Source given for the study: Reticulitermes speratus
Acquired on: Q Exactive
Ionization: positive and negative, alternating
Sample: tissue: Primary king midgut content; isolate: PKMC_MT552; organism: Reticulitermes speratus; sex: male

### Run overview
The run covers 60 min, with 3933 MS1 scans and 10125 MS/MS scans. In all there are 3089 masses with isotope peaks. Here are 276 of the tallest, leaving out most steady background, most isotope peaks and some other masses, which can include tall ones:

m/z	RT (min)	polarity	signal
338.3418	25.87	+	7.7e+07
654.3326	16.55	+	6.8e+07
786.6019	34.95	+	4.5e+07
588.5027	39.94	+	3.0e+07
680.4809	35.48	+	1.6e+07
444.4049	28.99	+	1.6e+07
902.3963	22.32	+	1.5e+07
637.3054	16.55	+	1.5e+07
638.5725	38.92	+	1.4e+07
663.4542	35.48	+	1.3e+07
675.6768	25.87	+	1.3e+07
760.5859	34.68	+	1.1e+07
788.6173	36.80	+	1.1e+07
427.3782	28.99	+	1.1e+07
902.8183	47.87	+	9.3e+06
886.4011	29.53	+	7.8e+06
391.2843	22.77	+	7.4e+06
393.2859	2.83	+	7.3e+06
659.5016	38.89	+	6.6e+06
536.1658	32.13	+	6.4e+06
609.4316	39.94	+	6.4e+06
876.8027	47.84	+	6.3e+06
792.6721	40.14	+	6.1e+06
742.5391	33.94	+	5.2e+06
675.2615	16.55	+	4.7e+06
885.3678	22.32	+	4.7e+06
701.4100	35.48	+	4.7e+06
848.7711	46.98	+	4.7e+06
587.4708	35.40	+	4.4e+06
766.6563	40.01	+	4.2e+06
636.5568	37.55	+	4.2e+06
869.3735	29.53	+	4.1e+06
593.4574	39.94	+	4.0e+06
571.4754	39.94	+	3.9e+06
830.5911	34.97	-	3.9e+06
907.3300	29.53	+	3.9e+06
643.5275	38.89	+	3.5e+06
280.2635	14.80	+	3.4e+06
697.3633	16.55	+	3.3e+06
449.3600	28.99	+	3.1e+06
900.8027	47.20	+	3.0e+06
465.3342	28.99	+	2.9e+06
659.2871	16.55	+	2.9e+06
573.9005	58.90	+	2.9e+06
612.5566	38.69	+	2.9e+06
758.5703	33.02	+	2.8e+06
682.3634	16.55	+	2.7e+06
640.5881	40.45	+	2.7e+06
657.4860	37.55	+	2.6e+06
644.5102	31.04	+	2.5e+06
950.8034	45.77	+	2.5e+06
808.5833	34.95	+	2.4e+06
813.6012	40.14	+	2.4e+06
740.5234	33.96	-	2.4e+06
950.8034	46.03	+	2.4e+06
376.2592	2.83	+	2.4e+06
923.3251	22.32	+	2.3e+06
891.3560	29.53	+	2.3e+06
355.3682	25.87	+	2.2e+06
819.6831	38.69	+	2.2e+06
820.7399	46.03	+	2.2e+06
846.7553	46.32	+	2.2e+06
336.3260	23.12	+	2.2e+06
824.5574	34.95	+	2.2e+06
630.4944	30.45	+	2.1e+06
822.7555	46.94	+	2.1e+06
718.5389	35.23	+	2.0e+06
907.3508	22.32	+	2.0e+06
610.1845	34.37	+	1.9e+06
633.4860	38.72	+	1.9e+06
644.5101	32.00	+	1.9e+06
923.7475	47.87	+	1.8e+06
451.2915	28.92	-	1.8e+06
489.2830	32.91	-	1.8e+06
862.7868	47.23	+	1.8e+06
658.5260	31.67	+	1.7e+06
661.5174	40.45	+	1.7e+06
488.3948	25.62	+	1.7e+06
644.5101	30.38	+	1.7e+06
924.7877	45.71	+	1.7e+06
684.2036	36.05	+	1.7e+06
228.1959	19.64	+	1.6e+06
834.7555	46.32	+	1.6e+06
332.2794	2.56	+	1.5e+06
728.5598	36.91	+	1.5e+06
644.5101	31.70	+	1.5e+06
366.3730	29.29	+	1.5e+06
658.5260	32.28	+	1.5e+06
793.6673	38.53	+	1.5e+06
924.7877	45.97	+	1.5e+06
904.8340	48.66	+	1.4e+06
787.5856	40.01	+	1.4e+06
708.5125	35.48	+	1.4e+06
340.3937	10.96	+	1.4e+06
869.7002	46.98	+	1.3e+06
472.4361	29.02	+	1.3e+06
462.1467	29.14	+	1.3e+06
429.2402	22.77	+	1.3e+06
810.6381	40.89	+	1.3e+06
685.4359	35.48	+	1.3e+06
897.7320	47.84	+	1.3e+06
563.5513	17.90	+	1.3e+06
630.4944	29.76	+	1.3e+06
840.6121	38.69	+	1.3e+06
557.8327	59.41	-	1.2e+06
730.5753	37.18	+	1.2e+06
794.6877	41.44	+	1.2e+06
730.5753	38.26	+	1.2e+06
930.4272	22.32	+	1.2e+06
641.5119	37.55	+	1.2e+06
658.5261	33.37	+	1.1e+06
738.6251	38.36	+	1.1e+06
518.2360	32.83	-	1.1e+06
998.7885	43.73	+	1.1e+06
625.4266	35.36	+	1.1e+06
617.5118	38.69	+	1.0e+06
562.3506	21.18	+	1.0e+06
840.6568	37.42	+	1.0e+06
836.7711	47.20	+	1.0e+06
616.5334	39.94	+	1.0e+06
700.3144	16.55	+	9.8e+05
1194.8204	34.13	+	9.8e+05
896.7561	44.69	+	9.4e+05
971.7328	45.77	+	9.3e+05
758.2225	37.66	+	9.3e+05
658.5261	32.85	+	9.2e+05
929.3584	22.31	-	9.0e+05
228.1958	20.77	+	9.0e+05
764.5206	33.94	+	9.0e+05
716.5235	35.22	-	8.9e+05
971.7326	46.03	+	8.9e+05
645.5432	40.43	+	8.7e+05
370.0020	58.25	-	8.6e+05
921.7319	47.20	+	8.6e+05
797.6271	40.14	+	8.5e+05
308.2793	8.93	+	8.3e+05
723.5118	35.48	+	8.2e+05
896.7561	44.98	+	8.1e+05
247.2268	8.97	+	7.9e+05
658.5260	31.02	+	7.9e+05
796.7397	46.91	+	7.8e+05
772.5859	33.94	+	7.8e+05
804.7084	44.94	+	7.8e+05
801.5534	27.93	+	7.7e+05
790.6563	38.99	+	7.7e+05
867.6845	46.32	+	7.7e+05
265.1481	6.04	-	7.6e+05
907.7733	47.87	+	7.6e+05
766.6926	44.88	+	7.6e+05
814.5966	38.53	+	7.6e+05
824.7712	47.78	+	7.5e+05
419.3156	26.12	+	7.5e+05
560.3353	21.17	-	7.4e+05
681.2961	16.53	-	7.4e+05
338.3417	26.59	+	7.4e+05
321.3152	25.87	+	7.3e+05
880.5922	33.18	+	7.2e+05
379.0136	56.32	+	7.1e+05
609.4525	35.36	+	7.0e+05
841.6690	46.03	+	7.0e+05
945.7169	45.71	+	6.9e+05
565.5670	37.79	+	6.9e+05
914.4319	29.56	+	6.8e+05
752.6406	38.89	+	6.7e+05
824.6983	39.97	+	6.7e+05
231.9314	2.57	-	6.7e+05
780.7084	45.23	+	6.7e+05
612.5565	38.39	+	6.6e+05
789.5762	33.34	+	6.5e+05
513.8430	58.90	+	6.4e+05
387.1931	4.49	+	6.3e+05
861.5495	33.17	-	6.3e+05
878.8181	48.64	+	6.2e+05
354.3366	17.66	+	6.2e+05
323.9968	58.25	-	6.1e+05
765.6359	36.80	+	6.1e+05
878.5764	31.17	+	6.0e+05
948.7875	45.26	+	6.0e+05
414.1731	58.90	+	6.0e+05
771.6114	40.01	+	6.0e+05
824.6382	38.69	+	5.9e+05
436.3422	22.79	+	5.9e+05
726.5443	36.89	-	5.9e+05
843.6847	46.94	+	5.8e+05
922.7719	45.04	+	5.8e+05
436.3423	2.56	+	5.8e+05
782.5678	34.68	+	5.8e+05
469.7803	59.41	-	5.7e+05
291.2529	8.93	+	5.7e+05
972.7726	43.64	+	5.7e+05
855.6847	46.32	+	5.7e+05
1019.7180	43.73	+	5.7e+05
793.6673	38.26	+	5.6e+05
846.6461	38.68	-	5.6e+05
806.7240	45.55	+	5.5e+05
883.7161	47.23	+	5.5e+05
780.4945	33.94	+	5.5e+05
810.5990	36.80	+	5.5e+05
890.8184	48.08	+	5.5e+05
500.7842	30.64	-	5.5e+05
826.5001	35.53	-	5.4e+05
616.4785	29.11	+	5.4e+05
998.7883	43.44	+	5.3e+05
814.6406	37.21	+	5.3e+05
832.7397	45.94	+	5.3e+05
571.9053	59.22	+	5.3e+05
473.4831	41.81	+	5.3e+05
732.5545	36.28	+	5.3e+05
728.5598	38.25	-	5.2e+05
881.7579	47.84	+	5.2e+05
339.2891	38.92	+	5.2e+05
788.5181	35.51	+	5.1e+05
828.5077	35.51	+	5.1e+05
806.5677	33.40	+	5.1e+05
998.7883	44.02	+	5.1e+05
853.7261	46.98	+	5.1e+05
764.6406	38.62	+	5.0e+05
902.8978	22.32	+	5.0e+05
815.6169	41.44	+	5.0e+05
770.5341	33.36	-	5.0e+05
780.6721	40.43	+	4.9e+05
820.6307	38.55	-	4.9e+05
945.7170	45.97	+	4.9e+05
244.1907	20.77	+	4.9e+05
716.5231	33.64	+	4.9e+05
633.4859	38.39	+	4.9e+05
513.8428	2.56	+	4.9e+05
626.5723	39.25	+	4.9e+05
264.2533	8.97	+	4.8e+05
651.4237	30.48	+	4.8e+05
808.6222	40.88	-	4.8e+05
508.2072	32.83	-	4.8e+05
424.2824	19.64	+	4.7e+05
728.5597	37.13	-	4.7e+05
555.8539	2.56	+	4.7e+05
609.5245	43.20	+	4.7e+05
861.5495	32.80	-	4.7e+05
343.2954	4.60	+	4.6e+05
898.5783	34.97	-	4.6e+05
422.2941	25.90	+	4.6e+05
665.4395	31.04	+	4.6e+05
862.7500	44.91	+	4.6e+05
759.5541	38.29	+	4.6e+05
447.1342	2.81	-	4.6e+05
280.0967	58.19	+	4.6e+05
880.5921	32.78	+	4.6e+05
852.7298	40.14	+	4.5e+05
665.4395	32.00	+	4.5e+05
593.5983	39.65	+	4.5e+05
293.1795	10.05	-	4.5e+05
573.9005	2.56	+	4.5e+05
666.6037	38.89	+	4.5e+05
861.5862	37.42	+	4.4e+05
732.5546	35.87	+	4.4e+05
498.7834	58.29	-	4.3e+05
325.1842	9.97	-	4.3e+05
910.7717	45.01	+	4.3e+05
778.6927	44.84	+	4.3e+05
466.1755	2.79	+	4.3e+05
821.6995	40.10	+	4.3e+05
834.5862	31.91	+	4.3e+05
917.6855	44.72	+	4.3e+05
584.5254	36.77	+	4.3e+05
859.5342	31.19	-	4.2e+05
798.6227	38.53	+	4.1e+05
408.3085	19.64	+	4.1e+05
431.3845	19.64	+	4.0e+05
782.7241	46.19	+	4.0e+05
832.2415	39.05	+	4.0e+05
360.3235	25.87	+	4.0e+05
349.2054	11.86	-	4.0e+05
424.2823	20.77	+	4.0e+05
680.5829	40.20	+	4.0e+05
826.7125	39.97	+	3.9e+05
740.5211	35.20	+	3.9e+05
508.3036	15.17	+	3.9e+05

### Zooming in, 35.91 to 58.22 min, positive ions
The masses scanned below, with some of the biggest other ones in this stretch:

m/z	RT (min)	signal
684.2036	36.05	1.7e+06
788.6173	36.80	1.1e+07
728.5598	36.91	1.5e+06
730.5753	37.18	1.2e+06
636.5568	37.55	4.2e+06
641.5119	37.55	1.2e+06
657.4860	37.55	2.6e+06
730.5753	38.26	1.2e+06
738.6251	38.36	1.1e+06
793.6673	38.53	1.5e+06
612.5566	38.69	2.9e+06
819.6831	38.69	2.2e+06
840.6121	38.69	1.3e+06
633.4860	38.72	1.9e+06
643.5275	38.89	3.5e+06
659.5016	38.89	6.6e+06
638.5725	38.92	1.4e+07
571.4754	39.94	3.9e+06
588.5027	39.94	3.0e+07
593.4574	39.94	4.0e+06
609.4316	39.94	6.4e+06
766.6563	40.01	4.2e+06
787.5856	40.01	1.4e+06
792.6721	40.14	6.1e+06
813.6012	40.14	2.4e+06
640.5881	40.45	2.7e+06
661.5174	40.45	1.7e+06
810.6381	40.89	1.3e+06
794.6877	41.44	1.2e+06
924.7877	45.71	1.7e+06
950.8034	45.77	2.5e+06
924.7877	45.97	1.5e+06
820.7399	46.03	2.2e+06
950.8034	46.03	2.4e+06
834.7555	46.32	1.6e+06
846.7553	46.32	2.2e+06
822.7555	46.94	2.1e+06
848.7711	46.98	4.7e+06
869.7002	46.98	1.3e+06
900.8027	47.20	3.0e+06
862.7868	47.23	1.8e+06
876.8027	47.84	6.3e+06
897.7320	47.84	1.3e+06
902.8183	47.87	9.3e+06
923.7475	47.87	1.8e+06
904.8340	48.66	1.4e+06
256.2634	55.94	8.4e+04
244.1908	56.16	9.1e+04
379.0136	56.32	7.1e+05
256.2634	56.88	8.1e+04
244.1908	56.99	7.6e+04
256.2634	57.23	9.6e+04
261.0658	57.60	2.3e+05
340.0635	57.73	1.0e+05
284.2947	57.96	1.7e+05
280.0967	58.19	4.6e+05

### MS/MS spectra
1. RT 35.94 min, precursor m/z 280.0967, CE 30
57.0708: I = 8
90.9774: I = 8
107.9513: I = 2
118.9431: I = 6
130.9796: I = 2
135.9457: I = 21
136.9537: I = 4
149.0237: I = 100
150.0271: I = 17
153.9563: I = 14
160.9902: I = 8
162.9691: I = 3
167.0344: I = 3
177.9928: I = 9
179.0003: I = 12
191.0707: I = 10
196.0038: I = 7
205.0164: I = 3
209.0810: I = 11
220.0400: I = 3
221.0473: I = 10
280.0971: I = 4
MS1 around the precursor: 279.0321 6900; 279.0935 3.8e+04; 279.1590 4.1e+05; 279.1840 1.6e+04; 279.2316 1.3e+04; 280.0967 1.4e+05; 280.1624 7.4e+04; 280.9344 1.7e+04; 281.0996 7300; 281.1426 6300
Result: Tentative formulas, best first: C17H14NO3+ 0.29.

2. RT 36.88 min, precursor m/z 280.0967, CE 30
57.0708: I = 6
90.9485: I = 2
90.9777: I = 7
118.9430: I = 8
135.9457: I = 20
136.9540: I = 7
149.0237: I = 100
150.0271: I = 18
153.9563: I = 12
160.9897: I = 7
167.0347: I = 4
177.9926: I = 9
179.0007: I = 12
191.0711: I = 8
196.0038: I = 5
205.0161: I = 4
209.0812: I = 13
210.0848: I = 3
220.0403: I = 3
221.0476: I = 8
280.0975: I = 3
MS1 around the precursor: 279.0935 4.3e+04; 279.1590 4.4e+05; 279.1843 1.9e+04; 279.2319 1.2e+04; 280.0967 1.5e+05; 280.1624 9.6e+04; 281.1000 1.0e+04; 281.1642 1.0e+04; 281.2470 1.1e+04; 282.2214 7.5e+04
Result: Tentative formulas, best first: C17H14NO3+ 0.49.

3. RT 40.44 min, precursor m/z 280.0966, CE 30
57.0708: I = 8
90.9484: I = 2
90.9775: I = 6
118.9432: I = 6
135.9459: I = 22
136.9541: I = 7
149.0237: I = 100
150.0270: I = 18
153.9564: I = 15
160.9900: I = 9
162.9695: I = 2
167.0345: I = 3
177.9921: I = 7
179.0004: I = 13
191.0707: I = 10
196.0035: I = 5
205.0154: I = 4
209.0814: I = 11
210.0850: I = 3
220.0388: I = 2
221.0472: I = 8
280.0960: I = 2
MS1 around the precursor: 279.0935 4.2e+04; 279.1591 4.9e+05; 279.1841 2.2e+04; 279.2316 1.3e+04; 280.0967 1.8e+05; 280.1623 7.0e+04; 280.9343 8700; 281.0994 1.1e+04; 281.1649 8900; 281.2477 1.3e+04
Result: Tentative formulas, best first: C17H14NO3+ 0.27.

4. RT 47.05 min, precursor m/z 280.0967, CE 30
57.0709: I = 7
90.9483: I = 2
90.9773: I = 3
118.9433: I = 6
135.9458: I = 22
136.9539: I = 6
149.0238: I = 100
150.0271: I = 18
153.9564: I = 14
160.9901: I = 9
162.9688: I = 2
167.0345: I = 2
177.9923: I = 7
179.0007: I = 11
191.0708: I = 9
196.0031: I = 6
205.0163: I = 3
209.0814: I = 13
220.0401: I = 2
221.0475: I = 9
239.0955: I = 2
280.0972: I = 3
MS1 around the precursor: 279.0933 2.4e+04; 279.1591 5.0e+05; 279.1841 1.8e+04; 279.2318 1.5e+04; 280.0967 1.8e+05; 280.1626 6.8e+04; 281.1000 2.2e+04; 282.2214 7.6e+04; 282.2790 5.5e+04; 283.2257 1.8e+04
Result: Tentative formulas, best first: C17H14NO3+ 0.25.

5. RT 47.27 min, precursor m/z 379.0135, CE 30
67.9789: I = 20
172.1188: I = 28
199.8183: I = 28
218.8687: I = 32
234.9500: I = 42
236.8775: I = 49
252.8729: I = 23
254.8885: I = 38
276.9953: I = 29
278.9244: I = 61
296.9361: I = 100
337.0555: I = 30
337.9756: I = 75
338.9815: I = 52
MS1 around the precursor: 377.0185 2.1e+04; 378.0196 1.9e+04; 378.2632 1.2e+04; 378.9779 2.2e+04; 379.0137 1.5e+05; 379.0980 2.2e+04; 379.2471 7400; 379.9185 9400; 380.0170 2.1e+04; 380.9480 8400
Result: Reads as inorganic or metal-containing ion.

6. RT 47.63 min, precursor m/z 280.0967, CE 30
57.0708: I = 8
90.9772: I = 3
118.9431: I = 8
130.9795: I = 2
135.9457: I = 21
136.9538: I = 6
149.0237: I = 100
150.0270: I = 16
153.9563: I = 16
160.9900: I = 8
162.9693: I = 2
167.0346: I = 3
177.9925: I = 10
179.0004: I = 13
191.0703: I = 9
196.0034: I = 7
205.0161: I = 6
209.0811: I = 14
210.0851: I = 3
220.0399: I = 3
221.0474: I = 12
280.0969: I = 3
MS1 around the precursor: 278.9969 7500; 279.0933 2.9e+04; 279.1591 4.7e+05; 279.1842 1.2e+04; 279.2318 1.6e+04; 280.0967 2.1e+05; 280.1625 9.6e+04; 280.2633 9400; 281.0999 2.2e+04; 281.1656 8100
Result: Tentative formulas, best first: C17H14NO3+ 0.56. Top candidate: [M+H]+ of C17H13NO3. Assuming C17H14NO3+: peaks explained: 191.0703 C11H11O3+, 149.0237 C8H5O3+.

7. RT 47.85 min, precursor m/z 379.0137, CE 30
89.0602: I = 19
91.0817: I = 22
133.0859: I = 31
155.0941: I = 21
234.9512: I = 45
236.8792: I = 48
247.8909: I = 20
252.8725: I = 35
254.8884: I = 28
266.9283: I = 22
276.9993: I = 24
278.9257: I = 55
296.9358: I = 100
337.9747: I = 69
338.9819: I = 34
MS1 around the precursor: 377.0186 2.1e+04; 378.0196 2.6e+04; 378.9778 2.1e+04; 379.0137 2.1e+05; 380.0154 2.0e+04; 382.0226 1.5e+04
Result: Reads as inorganic or metal-containing ion.

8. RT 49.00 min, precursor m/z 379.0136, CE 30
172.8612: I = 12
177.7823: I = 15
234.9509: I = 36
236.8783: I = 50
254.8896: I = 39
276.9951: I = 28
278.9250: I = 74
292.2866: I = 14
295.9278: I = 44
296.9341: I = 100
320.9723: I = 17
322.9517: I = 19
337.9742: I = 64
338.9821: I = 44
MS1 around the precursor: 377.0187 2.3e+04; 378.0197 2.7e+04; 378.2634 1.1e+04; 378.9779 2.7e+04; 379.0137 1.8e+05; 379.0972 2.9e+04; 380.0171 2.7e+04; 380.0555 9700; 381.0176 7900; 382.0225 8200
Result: Reads as inorganic or metal-containing ion.

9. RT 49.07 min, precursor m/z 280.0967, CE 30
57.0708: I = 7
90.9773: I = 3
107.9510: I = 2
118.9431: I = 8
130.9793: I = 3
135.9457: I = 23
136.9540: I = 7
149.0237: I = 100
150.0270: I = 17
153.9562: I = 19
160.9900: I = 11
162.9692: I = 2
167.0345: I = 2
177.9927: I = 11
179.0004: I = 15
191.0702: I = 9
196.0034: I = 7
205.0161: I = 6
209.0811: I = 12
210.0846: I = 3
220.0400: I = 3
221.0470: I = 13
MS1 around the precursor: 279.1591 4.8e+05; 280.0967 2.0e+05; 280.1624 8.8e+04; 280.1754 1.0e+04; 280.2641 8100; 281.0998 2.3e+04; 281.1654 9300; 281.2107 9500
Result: Tentative formulas, best first: C17H14NO3+ 0.13.

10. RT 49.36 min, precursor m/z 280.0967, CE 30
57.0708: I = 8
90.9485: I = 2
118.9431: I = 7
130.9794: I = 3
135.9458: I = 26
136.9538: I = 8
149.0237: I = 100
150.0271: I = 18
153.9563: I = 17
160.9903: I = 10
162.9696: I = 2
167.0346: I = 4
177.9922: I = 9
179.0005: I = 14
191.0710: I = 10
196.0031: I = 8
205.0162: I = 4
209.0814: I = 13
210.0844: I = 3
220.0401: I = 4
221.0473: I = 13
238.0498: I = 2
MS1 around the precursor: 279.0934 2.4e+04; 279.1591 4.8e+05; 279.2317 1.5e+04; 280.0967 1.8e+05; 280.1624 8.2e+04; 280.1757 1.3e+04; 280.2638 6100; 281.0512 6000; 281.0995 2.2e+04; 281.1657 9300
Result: Tentative formulas, best first: C17H14NO3+ 0.58. Top candidate: [M+H]+ of C17H13NO3. Assuming C17H14NO3+: assigned ions: 191.0710 C11H11O3+, 149.0237 C8H5O3+.

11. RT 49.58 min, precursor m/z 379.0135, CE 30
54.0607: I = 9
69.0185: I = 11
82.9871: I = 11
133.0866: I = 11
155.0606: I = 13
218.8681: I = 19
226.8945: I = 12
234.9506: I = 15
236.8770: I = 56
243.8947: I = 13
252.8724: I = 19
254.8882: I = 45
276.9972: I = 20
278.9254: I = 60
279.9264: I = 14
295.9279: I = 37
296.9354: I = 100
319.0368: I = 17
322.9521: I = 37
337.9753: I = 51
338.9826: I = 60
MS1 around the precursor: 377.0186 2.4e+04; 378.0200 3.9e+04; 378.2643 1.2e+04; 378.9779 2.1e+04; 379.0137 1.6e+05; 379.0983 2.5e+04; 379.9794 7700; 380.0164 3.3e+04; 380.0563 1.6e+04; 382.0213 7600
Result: Reads as inorganic or metal-containing ion.

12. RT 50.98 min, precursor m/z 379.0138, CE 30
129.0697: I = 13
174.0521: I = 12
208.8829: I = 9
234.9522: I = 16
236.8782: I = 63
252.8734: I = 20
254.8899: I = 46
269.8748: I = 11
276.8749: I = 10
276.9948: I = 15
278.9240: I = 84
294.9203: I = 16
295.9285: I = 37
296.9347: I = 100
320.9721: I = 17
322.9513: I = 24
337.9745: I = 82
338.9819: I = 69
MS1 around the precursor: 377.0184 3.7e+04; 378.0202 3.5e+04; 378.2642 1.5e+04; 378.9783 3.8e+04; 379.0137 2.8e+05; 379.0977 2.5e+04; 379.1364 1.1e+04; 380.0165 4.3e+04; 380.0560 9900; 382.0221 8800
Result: Reads as inorganic or metal-containing ion.

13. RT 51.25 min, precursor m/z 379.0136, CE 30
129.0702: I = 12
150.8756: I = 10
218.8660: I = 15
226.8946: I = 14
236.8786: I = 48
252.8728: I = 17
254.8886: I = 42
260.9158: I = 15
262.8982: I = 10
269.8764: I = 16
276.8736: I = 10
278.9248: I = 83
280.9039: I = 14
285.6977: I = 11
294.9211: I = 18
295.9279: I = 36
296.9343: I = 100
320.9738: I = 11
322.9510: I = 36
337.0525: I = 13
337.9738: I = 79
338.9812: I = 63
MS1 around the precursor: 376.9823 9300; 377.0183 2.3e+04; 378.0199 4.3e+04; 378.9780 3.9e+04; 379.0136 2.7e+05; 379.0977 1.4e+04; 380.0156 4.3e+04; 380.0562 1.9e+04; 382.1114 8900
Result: Reads as inorganic or metal-containing ion.

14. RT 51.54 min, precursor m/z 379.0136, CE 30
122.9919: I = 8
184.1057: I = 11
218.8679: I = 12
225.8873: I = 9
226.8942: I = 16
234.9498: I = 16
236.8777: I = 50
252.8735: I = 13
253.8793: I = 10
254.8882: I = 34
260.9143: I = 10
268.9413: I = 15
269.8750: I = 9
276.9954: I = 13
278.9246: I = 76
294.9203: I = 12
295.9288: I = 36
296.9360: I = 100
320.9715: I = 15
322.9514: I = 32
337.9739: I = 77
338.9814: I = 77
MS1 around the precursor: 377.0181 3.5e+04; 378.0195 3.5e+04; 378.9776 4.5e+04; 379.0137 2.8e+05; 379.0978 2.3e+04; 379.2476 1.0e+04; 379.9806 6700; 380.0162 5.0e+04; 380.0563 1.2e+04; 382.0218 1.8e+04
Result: Reads as inorganic or metal-containing ion.

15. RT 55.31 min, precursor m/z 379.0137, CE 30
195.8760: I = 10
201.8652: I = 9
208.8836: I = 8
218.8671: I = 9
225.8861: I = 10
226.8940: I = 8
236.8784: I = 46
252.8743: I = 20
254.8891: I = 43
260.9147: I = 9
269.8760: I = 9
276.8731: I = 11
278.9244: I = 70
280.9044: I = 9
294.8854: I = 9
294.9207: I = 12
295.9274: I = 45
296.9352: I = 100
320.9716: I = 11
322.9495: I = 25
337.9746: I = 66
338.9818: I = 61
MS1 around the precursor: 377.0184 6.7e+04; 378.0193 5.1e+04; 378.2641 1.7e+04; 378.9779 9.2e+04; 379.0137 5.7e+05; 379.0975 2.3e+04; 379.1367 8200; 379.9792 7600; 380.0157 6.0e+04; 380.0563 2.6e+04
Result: Reads as inorganic or metal-containing ion.

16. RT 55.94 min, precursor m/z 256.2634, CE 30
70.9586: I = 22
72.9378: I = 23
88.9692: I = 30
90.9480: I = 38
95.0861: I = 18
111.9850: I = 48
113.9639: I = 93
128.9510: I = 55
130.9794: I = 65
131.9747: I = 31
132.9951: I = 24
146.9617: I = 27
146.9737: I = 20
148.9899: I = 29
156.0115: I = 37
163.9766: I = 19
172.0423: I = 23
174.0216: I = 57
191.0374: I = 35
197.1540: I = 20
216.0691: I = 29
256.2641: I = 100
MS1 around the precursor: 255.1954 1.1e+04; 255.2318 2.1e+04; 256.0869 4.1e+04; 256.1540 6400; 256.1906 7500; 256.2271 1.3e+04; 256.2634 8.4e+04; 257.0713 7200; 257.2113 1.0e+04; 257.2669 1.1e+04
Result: Ion formula probably C16H34NO+. This spectrum alone may not be enough to confirm it. Much of the strong signal is not assigned to this ion.

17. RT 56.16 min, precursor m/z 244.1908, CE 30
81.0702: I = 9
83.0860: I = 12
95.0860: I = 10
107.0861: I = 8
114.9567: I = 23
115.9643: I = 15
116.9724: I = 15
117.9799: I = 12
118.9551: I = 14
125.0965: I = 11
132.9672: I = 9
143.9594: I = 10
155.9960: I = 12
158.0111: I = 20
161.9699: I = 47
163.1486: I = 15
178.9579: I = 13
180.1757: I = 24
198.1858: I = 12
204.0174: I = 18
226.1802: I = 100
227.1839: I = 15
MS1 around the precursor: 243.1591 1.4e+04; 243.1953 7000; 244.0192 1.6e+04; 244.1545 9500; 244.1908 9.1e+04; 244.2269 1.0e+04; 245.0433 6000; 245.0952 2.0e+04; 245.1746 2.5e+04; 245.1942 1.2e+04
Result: Ion formula C13H26NO3+; adduct and structure open. Much of the strong signal is not assigned to this ion.

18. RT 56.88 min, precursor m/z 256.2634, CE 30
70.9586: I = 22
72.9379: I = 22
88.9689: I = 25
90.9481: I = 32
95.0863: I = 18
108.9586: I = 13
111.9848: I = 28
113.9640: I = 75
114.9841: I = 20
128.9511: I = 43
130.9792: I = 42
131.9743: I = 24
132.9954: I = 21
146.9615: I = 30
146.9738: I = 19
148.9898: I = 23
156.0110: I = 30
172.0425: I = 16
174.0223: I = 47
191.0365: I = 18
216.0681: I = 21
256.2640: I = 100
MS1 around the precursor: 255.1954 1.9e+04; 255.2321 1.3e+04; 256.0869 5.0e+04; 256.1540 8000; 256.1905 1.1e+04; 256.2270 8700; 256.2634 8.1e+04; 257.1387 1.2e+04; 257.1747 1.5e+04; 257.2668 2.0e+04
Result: Ion formula probably C16H34NO+. This spectrum alone may not be enough to confirm it. Much of the strong signal is not assigned to this ion.

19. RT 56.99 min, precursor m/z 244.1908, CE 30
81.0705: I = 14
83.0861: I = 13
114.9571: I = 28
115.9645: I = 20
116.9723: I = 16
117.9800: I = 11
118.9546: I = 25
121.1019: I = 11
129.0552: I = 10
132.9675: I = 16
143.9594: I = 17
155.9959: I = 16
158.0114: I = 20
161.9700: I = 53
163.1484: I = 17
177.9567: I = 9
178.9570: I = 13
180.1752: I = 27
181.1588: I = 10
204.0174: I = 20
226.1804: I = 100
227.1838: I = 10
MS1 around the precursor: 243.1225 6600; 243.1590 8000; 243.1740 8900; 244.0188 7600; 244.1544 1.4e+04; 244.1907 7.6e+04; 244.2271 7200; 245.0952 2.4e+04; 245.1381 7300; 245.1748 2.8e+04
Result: Likely formula C13H25NO3 ([M+H]+, ion C13H26NO3+). Much of the strong signal is not assigned to this ion.

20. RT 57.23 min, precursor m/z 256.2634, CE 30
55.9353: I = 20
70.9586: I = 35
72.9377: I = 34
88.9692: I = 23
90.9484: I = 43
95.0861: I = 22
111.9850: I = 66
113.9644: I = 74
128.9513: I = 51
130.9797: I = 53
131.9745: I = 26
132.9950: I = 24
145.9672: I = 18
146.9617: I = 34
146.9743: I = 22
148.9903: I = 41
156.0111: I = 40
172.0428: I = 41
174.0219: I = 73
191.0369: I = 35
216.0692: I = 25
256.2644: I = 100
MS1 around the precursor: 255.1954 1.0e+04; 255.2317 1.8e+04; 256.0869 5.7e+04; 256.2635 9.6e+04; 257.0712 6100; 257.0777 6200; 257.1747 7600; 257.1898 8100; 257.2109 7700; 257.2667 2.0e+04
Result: Ion formula probably C16H34NO+. This spectrum alone may not be enough to confirm it. Much of the strong signal is not assigned to this ion.

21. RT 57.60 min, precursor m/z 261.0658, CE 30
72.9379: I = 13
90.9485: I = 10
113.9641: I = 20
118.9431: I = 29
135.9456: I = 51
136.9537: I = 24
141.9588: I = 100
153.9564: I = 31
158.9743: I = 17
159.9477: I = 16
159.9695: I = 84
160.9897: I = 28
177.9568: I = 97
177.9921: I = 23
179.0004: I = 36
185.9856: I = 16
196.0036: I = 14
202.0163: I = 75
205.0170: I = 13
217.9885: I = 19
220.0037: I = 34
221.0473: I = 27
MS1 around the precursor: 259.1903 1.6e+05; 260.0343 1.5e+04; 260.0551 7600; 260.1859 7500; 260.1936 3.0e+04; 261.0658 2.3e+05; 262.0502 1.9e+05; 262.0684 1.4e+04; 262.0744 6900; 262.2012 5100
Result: Likely iron adduct ion: FeC9H19NO4+.

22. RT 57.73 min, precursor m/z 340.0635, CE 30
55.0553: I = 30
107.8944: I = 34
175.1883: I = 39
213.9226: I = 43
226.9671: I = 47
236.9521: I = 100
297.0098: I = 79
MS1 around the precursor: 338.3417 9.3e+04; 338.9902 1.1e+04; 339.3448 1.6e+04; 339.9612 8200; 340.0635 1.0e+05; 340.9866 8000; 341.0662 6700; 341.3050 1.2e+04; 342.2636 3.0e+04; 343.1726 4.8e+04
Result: Reads as inorganic or metal-containing ion.

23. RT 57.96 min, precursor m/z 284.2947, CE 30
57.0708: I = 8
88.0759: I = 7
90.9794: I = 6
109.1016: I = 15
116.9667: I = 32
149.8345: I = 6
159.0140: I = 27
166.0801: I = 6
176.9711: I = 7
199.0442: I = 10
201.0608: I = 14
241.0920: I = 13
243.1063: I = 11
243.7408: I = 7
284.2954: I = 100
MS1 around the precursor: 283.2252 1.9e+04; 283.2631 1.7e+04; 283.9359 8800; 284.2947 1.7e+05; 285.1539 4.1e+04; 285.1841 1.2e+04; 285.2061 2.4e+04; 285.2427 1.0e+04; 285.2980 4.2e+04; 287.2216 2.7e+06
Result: Not annotated.

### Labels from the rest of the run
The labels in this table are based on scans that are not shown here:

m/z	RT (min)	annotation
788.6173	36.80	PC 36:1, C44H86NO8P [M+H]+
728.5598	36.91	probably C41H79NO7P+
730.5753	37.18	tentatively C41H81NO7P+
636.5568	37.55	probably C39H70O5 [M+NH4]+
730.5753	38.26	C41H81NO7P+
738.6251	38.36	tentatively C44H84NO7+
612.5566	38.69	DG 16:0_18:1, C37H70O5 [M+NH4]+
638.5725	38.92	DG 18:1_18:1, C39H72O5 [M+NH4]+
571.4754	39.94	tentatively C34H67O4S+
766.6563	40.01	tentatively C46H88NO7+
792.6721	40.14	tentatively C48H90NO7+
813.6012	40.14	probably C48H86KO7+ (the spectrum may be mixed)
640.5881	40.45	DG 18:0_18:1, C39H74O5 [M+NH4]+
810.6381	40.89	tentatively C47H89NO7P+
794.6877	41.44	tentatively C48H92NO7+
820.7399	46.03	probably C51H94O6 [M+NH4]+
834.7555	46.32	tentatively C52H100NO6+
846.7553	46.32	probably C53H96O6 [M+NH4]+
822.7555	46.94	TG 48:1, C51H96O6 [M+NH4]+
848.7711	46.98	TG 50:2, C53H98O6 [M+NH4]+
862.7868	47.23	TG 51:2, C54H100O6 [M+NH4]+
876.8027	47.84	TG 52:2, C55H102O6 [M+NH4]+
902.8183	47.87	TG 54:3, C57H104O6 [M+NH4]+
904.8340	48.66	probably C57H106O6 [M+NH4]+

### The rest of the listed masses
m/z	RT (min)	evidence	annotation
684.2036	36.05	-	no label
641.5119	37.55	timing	probably [M+Na]+ of the molecule that gives 636.5568 (C39H70O5)
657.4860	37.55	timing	probably [M+K]+ of the molecule that gives 636.5568 (C39H70O5)
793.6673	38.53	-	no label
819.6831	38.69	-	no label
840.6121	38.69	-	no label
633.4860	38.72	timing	probably [M+K]+ of the molecule that gives 612.5566 (DG 16:0_18:1)
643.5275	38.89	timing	probably [M+Na]+ of the molecule that gives 638.5725 (DG 18:1_18:1)
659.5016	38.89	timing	probably [M+K]+ of the molecule that gives 638.5725 (DG 18:1_18:1)
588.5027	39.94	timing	probably [M+NH4]+ of the molecule that gives 571.4754 (tentatively C34H66O4S)
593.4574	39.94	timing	probably [M+Na]+ of the molecule that gives 571.4754 (tentatively C34H66O4S)
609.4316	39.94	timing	probably [M+K]+ of the molecule that gives 571.4754 (tentatively C34H66O4S)
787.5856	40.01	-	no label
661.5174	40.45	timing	probably [M+K]+ of the molecule that gives 640.5881 (DG 18:0_18:1)
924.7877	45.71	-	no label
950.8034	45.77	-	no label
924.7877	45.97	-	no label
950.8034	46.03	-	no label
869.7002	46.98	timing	probably [M+K]+ of the molecule that gives 848.7711 (TG 50:2)
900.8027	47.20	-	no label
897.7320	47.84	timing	probably [M+K]+ of the molecule that gives 876.8027 (TG 52:2)
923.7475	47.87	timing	probably [M+K]+ of the molecule that gives 902.8183 (TG 54:3)
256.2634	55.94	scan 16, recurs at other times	tentatively C16H34NO+ (the spectrum may be mixed) (perhaps background, or a peak's tail)
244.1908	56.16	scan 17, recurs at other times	probably C13H26NO3+ (the spectrum may be mixed) (perhaps background, or a peak's tail)
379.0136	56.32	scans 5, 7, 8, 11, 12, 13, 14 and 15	probably an inorganic or metal-containing ion
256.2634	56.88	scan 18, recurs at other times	tentatively C16H34NO+ (the spectrum may be mixed) (perhaps background, or a peak's tail)
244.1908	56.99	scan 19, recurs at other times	probably C13H25NO3 [M+H]+ (the spectrum may be mixed) (perhaps background, or a peak's tail)
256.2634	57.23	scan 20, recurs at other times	tentatively C16H34NO+ (the spectrum may be mixed) (perhaps background, or a peak's tail)
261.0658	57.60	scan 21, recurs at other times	probably an iron adduct ion (perhaps background, or a peak's tail)
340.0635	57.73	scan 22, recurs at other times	probably an inorganic or metal-containing ion (perhaps background, or a peak's tail)
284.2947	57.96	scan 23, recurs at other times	no label (perhaps background, or a peak's tail)
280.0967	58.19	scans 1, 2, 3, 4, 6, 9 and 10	no label

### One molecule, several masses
- At 37.55 min, 3 masses probably come from one molecule, C39H70O5: 636.5568 [M+NH4]+, 641.5119 [M+Na]+ and 657.4860 [M+K]+.
- At 38.69 min, 2 masses probably come from one molecule, DG 16:0_18:1 (C37H70O5): 612.5566 [M+NH4]+ and 633.4860 [M+K]+.
- At 38.92 min, 3 masses probably come from one molecule, DG 18:1_18:1 (C39H72O5): 638.5725 [M+NH4]+, 643.5275 [M+Na]+ and 659.5016 [M+K]+.
- At 39.94 min, 4 masses probably come from one molecule, C34H66O4S: 571.4754 [M+H]+, 593.4574 [M+Na]+, 588.5027 [M+NH4]+ and 609.4316 [M+K]+.
- At 40.45 min, 2 masses probably come from one molecule, DG 18:0_18:1 (C39H74O5): 640.5881 [M+NH4]+ and 661.5174 [M+K]+.
- At 46.98 min, 2 masses probably come from one molecule, TG 50:2 (C53H98O6): 848.7711 [M+NH4]+ and 869.7002 [M+K]+.
- At 47.84 min, 2 masses probably come from one molecule, TG 52:2 (C55H102O6): 876.8027 [M+NH4]+ and 897.7320 [M+K]+.
- At 47.87 min, 2 masses probably come from one molecule, TG 54:3 (C57H104O6): 902.8183 [M+NH4]+ and 923.7475 [M+K]+.